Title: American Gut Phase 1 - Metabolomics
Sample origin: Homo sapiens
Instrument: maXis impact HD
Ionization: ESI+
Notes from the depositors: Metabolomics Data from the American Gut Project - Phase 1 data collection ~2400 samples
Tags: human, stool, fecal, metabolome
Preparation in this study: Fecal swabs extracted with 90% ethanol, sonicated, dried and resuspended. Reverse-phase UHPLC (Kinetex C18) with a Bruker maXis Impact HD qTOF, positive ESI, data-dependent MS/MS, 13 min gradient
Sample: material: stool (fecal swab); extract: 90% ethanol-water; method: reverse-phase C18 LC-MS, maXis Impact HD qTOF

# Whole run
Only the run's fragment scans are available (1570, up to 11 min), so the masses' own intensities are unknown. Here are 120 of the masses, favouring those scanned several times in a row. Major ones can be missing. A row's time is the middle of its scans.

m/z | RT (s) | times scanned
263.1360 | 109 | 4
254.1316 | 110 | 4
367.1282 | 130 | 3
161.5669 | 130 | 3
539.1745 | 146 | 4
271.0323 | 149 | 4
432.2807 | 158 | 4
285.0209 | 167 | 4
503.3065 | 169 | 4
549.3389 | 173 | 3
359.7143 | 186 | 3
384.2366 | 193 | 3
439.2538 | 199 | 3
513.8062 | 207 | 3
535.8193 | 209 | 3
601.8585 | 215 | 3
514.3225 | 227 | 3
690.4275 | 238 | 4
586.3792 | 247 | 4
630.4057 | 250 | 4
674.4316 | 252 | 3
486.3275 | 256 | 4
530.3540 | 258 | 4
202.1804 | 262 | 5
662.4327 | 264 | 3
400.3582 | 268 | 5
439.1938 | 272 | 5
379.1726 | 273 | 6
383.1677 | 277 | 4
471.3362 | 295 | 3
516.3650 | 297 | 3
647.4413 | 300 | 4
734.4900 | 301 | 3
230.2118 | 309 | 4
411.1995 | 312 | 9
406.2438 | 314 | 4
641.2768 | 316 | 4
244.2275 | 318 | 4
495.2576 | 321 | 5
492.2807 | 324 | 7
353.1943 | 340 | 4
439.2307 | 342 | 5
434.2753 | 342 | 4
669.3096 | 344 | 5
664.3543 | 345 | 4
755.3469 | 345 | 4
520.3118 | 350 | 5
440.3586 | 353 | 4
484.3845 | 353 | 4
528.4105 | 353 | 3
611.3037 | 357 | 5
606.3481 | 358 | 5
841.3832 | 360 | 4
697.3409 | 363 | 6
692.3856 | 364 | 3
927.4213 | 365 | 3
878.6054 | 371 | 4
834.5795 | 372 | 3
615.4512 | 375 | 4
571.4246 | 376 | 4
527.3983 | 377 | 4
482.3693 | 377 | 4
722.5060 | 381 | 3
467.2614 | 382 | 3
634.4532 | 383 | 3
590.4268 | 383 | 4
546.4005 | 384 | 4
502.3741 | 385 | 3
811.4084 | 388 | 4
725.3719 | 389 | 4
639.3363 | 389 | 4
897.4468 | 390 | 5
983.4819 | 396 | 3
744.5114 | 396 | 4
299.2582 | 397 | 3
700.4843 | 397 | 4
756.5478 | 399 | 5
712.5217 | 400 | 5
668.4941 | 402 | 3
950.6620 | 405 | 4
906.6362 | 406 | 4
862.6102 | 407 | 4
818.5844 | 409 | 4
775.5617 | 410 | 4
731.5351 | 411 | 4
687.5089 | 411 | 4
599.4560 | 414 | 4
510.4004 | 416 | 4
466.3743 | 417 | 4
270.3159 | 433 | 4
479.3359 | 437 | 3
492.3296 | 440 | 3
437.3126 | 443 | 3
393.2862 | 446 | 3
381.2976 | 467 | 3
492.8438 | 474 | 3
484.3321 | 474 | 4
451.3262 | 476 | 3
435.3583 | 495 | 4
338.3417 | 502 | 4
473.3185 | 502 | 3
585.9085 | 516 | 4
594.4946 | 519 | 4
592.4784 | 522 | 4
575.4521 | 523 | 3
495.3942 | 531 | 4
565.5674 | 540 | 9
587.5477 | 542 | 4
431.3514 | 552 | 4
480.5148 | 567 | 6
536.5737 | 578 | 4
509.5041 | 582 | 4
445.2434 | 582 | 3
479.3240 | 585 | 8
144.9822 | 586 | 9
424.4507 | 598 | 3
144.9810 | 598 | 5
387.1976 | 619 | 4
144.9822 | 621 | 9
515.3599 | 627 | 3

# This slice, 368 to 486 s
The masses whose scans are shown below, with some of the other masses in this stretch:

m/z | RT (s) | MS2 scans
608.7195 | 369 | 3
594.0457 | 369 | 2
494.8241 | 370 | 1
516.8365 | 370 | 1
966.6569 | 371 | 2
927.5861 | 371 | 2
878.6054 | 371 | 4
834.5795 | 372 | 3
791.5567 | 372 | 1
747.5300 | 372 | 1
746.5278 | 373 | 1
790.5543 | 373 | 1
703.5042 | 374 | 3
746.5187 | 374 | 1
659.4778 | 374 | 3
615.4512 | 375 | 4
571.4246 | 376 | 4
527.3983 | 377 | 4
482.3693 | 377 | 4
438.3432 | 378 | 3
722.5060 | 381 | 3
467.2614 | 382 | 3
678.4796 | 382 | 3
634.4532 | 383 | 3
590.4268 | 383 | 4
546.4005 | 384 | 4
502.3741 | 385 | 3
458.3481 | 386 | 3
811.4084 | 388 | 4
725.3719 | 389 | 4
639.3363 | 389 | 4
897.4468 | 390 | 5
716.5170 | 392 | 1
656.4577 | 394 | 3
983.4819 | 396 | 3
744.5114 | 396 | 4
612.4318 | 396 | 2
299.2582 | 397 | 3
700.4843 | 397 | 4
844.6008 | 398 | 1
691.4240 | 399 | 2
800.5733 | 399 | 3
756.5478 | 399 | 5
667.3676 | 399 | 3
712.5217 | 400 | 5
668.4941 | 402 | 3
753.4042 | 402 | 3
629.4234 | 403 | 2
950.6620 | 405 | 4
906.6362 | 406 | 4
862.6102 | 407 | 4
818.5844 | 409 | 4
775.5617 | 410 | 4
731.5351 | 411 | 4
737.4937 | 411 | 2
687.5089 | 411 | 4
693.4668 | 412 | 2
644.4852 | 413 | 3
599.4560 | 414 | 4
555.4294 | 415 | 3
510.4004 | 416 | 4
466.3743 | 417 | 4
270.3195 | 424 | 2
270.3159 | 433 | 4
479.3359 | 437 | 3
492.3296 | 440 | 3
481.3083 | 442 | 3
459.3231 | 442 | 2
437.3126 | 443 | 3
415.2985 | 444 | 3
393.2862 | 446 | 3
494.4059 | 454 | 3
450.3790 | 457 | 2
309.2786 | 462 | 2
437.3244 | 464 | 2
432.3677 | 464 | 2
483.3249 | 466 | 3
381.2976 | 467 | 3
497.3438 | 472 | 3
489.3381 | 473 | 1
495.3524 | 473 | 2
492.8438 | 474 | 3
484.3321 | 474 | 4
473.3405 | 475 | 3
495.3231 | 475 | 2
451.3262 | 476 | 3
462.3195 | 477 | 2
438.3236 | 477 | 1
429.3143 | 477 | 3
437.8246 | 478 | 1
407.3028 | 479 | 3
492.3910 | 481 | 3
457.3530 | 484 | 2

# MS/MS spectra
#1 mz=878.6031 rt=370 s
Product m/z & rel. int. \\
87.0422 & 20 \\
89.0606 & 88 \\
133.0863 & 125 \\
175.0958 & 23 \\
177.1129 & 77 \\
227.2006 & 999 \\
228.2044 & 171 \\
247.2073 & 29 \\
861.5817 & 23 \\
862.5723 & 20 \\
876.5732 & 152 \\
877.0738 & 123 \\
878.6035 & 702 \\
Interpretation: Tentative composition C42H88NO17+. The call may need more than this one scan.
Possible structures for C42H84O17 [M+NH4]+ (probability):
  CCCCCCCCCCCC(=O)OCCOCCOCCOCCOCCOCCOCCOCCOCCOCCOCCOCCOCCOCCOCCO, p=40%
  something else, p=60%
Fragment ions:
  878.6035 C42H88NO17+ (precursor)
  227.2006 C14H27O2+

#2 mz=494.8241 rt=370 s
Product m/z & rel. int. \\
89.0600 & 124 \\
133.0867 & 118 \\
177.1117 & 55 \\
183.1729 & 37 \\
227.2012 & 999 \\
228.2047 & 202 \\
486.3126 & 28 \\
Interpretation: By mass alone: 89.0600 C4H9O2+. Formula: undetermined. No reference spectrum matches.

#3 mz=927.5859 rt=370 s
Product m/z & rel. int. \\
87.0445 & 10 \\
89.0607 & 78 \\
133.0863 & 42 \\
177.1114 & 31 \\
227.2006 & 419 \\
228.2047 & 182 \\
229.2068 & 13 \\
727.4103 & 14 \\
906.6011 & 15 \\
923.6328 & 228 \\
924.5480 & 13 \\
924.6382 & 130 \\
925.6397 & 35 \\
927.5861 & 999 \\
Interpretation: Tentative composition C44H88NaO18+. A better scan would help confirm this.

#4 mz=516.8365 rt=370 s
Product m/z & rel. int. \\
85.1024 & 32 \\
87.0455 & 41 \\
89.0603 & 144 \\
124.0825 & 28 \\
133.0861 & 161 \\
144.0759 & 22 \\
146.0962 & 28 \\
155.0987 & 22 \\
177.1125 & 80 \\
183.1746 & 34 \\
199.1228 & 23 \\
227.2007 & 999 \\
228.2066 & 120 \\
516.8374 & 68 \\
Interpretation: By mass alone: 89.0603 C4H9O2+. Formula: undetermined. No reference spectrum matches.

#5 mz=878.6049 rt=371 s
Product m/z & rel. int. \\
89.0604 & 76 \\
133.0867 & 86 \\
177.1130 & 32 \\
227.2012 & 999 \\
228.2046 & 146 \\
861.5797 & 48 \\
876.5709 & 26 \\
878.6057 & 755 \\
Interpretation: Likely CCCCCCCCCCCC(=O)OCCOCCOCCOCCOCCOCCOCCOCCOCCOCCOCCOCCOCCOCCOCCO or a close isomer (C42H84O17, [M+NH4]+).
Fragment ions:
  878.6057 C42H88NO17+ (precursor)
  861.5797 C42H85O17+ (NH3 lost)
  227.2012 C14H27O2+
  89.0604 C4H9O2+

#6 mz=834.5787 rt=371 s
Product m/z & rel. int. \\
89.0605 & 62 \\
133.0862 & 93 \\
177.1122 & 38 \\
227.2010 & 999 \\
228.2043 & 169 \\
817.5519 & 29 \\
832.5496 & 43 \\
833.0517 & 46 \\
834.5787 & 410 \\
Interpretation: Likely CCCCCCCCCCCC(=O)OCCOCCOCCOCCOCCOCCOCCOCCOCCOCCOCCOCCOCCOCCO or a close isomer (C40H80O16, [M+NH4]+). Likely class: Fatty Acyls.
Fragment ions:
  834.5787 C40H84NO16+ (precursor)
  227.2010 C14H27O2+
  89.0605 C4H9O2+

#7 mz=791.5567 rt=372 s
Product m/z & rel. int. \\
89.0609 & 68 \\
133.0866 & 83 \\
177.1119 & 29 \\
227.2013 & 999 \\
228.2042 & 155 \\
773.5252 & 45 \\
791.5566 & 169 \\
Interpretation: [M+NH4]+ of C38H76O15; a weak lead is CCCCCCCCCCCC(=O)OCCOCCOCCOCCOCCOCCOCCOCCOCCOCCOCCOCCOCCO or something close to it. The selected precursor is its M+1 isotope peak.

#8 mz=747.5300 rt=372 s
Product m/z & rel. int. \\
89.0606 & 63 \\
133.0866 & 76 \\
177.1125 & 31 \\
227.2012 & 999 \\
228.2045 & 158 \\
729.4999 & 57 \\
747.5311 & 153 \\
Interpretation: [M+NH4]+ of C36H72O14; a weak lead is CCCCCCCCCCCC(=O)OCCOCCOCCOCCOCCOCCOCCOCCOCCOCCOCCOCCO or something close to it. The selected precursor is its M+1 isotope peak.

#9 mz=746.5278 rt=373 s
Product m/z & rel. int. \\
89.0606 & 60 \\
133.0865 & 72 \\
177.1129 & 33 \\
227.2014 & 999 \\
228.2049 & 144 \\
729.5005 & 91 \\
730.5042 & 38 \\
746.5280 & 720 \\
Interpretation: Likely CCCCCCCCCCCC(=O)OCCOCCOCCOCCOCCOCCOCCOCCOCCOCCOCCOCCO or a close isomer (C36H72O14, [M+NH4]+). Likely class: Fatty Acyls.
Fragment ions:
  746.5280 C36H76NO14+ (precursor)
  729.5005 C36H73O14+ (NH3 lost)
  227.2014 C14H27O2+

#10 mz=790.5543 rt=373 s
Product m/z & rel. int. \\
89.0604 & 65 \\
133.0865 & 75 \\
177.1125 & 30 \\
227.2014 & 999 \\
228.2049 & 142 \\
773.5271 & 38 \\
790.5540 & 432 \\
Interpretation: Likely CCCCCCCCCCCC(=O)OCCOCCOCCOCCOCCOCCOCCOCCOCCOCCOCCOCCOCCO or a close isomer (C38H76O15, [M+NH4]+). Likely class: Fatty Acyls.
Fragment ions:
  790.5540 C38H80NO15+ (precursor)
  227.2014 C14H27O2+
  89.0604 C4H9O2+

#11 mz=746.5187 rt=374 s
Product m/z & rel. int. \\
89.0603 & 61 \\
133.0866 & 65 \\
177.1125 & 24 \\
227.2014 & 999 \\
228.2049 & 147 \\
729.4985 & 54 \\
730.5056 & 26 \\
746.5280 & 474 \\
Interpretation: By mass alone: 89.0603 C4H9O2+. Formula: undetermined. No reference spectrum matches.

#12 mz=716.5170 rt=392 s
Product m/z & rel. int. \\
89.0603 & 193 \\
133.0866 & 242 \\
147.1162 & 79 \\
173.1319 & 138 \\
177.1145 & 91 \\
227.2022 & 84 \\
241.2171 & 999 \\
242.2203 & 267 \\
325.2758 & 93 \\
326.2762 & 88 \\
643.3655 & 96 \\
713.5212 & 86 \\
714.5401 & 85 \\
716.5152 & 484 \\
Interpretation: By mass alone: 173.1319 C13H17+, 147.1162 C11H15+, 89.0603 C4H9O2+. Formula: undetermined. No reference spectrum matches.

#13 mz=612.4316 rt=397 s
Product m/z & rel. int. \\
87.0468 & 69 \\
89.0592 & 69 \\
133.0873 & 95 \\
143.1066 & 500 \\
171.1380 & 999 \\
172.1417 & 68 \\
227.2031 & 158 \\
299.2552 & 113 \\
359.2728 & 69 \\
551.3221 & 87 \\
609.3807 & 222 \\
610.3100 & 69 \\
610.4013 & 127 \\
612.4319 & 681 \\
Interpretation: Tentative composition C30H62NO11+.
Fragment ions:
  612.4319 C30H62NO11+ (precursor)
  171.1380 C10H19O2+
  143.1066 C8H15O2+
  89.0592 C4H9O2+

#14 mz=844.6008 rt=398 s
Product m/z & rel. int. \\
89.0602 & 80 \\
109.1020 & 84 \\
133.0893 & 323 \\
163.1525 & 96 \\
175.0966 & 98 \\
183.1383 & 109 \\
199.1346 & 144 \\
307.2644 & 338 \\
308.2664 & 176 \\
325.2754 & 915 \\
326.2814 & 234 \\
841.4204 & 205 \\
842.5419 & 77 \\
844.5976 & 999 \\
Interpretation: By mass alone: 109.1020 C8H13+, 89.0602 C4H9O2+. Formula: undetermined. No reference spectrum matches.

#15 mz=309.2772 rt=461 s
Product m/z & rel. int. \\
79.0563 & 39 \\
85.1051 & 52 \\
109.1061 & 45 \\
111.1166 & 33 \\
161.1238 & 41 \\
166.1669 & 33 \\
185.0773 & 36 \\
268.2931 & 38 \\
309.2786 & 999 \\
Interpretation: Tentative composition C20H37O2+. A better scan would help confirm this.

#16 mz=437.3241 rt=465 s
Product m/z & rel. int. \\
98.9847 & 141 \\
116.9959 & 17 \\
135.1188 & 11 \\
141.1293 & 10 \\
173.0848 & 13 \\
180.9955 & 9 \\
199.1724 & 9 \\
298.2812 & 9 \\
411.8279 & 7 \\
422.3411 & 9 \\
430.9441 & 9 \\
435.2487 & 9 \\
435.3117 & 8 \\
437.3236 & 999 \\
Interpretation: Tentative composition C24H46NaO5+. This ion alone may not settle the call.

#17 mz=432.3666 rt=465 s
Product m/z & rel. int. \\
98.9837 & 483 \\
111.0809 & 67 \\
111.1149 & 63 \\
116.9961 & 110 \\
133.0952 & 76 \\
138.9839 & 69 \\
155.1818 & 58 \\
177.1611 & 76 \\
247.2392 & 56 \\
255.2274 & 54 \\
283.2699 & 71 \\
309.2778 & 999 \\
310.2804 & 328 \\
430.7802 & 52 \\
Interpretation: Tentative composition C24H50NO5+. This ion alone may not settle the call. Some main peaks are unassigned, so the spectrum may be mixed.

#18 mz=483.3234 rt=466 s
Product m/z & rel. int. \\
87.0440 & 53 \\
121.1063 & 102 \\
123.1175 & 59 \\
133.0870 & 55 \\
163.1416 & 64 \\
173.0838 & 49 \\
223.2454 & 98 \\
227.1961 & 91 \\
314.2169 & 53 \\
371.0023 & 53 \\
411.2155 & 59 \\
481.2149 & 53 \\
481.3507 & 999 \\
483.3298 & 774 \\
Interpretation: By mass alone: 123.1175 C9H15+, 87.0440 C4H7O2+. Formula: undetermined. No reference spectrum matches.

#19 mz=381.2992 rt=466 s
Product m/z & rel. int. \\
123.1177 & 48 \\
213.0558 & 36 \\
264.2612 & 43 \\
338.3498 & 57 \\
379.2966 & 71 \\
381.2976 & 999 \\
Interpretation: Tentative composition C21H42NaO4+. This ion alone may not settle the call.

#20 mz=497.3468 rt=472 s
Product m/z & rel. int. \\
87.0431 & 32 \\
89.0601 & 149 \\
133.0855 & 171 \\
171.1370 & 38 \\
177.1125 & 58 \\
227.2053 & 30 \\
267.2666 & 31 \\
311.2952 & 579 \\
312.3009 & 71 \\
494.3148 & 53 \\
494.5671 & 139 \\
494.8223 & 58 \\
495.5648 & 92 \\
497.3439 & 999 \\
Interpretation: Tentative composition C26H50NaO7+.
Fragment ions:
  497.3439 C26H50NaO7+ (precursor)
  311.2952 C20H39O2+
  267.2666 C18H35O+
  171.1370 C10H19O2+
  87.0431 C4H7O2+

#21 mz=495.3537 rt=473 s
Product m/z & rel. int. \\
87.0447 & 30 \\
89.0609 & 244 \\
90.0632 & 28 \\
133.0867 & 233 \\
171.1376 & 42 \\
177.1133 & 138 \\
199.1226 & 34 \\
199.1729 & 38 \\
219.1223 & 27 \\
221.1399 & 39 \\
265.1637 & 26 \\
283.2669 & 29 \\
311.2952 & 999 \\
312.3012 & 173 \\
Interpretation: Tentative composition C24H52N2O6P+. A better scan would help confirm this.
Fragment ions:
  311.2952 C20H39O2+
  171.1376 C10H19O2+

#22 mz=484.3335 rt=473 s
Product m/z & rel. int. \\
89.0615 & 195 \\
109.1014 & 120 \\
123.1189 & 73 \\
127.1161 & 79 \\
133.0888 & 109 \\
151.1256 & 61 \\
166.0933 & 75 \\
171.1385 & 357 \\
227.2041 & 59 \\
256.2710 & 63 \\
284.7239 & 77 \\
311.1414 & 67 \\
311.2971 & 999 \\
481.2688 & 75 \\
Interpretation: By mass alone: 171.1385 C10H19O2+, 109.1014 C8H13+. Formula: undetermined. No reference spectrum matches.

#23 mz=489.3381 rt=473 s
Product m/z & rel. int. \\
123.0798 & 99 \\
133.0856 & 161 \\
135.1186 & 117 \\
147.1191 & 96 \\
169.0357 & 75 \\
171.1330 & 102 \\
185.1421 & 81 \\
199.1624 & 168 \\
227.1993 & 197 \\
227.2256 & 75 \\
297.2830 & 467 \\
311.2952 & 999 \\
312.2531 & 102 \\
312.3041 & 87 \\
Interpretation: Formula: undetermined. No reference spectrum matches.

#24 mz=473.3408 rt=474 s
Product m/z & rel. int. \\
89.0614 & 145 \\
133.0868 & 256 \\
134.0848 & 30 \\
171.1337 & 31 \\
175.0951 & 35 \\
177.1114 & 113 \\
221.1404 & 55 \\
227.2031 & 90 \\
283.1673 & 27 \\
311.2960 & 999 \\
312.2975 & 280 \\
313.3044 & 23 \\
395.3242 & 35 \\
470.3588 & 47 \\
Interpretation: Tentative composition C31H46NaO2+. A better scan would help confirm this.

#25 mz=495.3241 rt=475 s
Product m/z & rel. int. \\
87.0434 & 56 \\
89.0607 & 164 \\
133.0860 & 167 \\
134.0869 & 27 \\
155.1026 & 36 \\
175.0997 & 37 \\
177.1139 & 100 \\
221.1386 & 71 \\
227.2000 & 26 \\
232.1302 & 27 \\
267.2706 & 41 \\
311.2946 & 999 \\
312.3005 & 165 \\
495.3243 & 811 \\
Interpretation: By mass alone: 87.0434 C4H7O2+. Formula: undetermined. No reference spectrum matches.

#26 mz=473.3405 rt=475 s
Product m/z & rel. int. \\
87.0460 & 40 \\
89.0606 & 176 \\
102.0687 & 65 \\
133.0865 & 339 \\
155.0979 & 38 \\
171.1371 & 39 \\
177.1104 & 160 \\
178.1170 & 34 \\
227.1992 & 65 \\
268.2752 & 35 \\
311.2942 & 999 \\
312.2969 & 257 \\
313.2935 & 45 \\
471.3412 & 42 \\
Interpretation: [M+Na]+ of C31H46O2; a weak lead is Phylloquinone, CC(=CCC1=C(C)C(=O)c2ccccc2C1=O)CCCC(C)CCCC(C)CCCC(C)C or something close to it. A better scan would help confirm this.
Fragment ions:
  311.2942 C20H39O2+
  227.1992 C14H27O2+

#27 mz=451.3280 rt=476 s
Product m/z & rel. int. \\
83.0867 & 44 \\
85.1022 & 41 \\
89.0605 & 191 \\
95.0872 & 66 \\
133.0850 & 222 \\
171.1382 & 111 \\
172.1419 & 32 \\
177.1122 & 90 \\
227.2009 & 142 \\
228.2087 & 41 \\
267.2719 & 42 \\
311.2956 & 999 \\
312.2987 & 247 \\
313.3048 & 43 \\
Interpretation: By mass alone: 171.1382 C10H19O2+, 89.0605 C4H9O2+. Ranked ion formulas (unconfirmed): C23H47O8+ 0.25. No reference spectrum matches.

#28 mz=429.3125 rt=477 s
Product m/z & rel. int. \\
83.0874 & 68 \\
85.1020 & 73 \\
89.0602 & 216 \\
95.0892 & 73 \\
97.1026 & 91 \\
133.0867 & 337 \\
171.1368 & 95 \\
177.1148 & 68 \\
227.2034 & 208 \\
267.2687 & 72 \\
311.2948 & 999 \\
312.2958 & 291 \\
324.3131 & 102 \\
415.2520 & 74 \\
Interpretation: Tentative composition C26H41N2O3+. A better scan would help confirm this.

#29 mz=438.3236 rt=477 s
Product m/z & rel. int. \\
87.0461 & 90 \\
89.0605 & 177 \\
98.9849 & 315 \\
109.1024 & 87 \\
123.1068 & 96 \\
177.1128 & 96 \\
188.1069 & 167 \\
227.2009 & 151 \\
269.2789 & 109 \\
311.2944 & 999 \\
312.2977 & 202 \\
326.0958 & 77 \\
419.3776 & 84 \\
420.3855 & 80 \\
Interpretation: By mass alone: 89.0605 C4H9O2+. Formula: undetermined. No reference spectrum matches.

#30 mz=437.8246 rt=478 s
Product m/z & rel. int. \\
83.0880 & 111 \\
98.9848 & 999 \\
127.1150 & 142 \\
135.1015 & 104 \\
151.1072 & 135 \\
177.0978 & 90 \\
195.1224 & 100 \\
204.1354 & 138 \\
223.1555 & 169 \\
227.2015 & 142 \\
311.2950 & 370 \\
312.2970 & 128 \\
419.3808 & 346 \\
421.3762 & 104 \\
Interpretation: By mass alone: 151.1072 C5H15N2O3+, 135.1015 C6H15O3+. Formula: undetermined. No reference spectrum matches.

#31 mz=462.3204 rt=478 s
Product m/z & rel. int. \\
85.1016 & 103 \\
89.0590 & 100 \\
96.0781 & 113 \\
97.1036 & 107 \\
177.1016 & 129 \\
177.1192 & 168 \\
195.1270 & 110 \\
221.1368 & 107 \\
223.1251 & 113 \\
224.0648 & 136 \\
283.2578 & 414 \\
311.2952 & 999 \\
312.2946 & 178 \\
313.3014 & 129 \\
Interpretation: Tentative composition C27H44NO5+.

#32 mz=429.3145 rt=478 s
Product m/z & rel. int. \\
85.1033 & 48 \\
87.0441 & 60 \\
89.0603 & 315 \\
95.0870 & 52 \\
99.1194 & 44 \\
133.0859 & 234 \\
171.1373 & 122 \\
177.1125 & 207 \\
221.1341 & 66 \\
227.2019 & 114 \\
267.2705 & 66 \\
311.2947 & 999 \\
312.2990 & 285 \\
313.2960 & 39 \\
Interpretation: By mass alone: 89.0603 C4H9O2+, 87.0441 C4H7O2+. Formula: undetermined. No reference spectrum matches.

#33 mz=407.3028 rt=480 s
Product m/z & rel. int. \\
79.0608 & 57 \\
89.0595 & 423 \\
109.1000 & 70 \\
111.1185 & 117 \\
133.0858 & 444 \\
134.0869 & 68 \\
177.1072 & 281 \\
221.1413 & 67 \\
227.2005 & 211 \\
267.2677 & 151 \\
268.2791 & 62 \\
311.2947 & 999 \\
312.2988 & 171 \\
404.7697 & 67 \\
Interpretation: Tentative composition C21H43O7+. A better scan would help confirm this.
Fragment ions:
  311.2947 C20H39O2+ (CH4O5 lost)
  267.2677 C18H35O+
  227.2005 C14H27O2+
  109.1000 C8H13+
  89.0595 C4H9O2+

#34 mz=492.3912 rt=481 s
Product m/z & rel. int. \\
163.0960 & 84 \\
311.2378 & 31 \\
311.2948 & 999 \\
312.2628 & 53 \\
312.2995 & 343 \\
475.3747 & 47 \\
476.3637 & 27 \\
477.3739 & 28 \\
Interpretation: Tentative composition C26H54NO7+. This ion alone may not settle the call.
Fragment ions:
  311.2948 C20H39O2+
  163.0960 C7H15O4+

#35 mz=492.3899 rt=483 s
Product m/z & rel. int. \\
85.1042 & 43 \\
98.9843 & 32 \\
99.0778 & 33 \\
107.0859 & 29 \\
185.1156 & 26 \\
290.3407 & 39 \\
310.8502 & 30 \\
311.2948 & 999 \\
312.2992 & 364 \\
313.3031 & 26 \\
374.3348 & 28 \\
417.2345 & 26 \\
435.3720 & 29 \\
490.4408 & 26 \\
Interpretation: Tentative composition C26H54NO7+. This ion alone may not settle the call.
Fragment ions:
  311.2948 C20H39O2+

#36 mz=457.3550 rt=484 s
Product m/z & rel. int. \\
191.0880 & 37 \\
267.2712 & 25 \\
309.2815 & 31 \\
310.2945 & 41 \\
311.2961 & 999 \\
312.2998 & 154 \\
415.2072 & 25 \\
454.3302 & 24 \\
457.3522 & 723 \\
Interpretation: Tentative composition C26H49O6+. A better scan would help confirm this.

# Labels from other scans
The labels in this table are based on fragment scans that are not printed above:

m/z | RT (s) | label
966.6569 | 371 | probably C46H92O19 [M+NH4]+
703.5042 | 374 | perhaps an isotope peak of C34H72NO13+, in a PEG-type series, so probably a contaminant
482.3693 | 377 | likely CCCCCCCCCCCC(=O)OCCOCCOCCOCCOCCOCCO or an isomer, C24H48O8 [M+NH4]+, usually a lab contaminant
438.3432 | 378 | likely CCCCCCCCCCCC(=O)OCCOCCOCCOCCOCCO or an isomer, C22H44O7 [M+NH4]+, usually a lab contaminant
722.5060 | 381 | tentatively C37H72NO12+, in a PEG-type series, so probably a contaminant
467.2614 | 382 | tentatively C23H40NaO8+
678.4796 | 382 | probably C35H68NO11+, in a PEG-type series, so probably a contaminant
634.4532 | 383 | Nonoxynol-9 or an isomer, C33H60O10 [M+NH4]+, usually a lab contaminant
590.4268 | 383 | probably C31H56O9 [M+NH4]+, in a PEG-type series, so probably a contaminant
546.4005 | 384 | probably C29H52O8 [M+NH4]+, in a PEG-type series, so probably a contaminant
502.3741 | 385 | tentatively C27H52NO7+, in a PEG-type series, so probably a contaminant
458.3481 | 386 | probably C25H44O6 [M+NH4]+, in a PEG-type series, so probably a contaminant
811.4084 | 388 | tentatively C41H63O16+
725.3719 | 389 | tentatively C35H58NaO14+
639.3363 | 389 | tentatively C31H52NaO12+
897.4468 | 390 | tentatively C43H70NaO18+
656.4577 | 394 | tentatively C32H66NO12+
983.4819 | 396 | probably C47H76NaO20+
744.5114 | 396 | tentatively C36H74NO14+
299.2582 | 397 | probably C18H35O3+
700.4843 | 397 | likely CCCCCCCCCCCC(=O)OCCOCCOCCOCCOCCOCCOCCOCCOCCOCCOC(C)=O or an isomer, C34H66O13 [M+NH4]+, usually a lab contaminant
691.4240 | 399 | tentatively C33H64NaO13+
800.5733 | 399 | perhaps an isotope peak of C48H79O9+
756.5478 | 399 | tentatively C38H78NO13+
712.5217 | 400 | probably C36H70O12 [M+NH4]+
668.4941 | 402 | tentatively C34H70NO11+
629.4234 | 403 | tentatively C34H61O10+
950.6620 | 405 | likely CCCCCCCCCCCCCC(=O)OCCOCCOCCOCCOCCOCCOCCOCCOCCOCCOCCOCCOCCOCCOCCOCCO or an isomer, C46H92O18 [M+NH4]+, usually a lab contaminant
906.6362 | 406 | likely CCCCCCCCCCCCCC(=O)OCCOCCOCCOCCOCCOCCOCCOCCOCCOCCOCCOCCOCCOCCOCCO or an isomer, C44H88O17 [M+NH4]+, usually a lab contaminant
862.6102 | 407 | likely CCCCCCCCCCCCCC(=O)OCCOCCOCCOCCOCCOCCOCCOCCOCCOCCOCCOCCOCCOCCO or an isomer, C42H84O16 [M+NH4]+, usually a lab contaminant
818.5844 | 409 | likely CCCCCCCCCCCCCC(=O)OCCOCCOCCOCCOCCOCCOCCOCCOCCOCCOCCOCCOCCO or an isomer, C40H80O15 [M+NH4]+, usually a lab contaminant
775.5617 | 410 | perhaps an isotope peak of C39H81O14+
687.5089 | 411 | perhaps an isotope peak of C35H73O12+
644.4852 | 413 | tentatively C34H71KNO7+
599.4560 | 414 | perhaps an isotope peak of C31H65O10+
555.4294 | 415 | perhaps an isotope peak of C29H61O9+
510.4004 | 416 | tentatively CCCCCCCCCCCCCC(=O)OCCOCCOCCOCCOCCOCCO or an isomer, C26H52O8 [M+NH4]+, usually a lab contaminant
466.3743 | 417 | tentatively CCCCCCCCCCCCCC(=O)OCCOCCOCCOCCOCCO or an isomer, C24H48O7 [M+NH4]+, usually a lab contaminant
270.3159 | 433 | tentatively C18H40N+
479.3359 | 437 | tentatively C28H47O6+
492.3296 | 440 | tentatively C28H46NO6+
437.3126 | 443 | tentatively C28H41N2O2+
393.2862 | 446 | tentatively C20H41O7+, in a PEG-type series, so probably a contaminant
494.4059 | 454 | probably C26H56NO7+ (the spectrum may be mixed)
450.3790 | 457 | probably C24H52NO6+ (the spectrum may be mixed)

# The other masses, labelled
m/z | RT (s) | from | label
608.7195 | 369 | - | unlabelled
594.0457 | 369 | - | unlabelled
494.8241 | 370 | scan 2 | unlabelled
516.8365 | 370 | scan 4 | unlabelled
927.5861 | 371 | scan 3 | tentatively C44H88NaO18+
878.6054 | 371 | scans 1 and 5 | likely CCCCCCCCCCCC(=O)OCCOCCOCCOCCOCCOCCOCCOCCOCCOCCOCCOCCOCCOCCOCCO or an isomer, C42H84O17 [M+NH4]+, usually a lab contaminant
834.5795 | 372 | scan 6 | likely CCCCCCCCCCCC(=O)OCCOCCOCCOCCOCCOCCOCCOCCOCCOCCOCCOCCOCCOCCO or an isomer, C40H80O16 [M+NH4]+, usually a lab contaminant
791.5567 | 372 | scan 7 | perhaps an isotope peak of C38H80NO15+, in a PEG-type series, so probably a contaminant
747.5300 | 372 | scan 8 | perhaps an isotope peak of C36H76NO14+, in a PEG-type series, so probably a contaminant
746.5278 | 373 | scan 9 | likely CCCCCCCCCCCC(=O)OCCOCCOCCOCCOCCOCCOCCOCCOCCOCCOCCOCCO or an isomer, C36H72O14 [M+NH4]+, usually a lab contaminant
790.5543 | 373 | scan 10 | likely CCCCCCCCCCCC(=O)OCCOCCOCCOCCOCCOCCOCCOCCOCCOCCOCCOCCOCCO or an isomer, C38H76O15 [M+NH4]+, usually a lab contaminant
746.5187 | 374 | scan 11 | unlabelled
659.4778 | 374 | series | probably an ethoxylated polymer, in a series 44.026 Da apart in neutral mass
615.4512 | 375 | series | probably an ethoxylated polymer, in a series 44.026 Da apart in neutral mass
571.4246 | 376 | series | probably an ethoxylated polymer, in a series 44.026 Da apart in neutral mass
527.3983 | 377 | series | probably an ethoxylated polymer, in a series 44.026 Da apart in neutral mass
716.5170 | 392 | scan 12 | unlabelled
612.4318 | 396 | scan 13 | tentatively C30H62NO11+
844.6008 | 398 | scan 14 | unlabelled
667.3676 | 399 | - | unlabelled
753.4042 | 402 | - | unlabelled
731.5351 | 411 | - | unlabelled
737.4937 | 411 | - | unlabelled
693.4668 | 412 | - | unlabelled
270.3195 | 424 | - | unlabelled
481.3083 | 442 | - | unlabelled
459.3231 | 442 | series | probably an ethoxylated polymer, in a series 44.026 Da apart in neutral mass
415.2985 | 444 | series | probably an ethoxylated polymer, in a series 44.026 Da apart in neutral mass
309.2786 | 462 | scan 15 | tentatively C20H37O2+
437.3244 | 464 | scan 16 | tentatively C24H46NaO5+
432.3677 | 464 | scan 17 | tentatively C24H50NO5+ (the spectrum may be mixed)
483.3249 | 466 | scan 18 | unlabelled
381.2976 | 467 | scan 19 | tentatively C21H42NaO4+
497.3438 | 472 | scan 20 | tentatively C26H50NaO7+
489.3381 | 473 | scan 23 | unlabelled
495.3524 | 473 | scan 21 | tentatively C24H52N2O6P+
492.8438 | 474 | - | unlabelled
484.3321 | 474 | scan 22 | unlabelled
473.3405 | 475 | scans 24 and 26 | tentatively Phylloquinone or an isomer, C31H46O2 [M+Na]+, though it lies in a PEG-type series
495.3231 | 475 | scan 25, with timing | probably [M+2Na-H]+ of the molecule that gives 473.3405 (tentatively Phylloquinone or an isomer), though it lies in a PEG-type series
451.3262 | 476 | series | probably an ethoxylated polymer, in a series 44.026 Da apart in neutral mass
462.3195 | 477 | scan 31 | tentatively C27H44NO5+
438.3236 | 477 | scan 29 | unlabelled
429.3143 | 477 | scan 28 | tentatively C26H41N2O3+
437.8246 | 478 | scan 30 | unlabelled
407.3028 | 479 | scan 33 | tentatively C21H43O7+, in a PEG-type series, so probably a contaminant
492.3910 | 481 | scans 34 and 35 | tentatively C26H54NO7+
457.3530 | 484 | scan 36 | tentatively C26H49O6+

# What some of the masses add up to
- At 475 s, 2 masses probably come from one molecule, tentatively Phylloquinone or an isomer (C31H46O2), though it lies in a PEG-type series: 473.3405 [M+Na]+ and 495.3231 [M+2Na-H]+.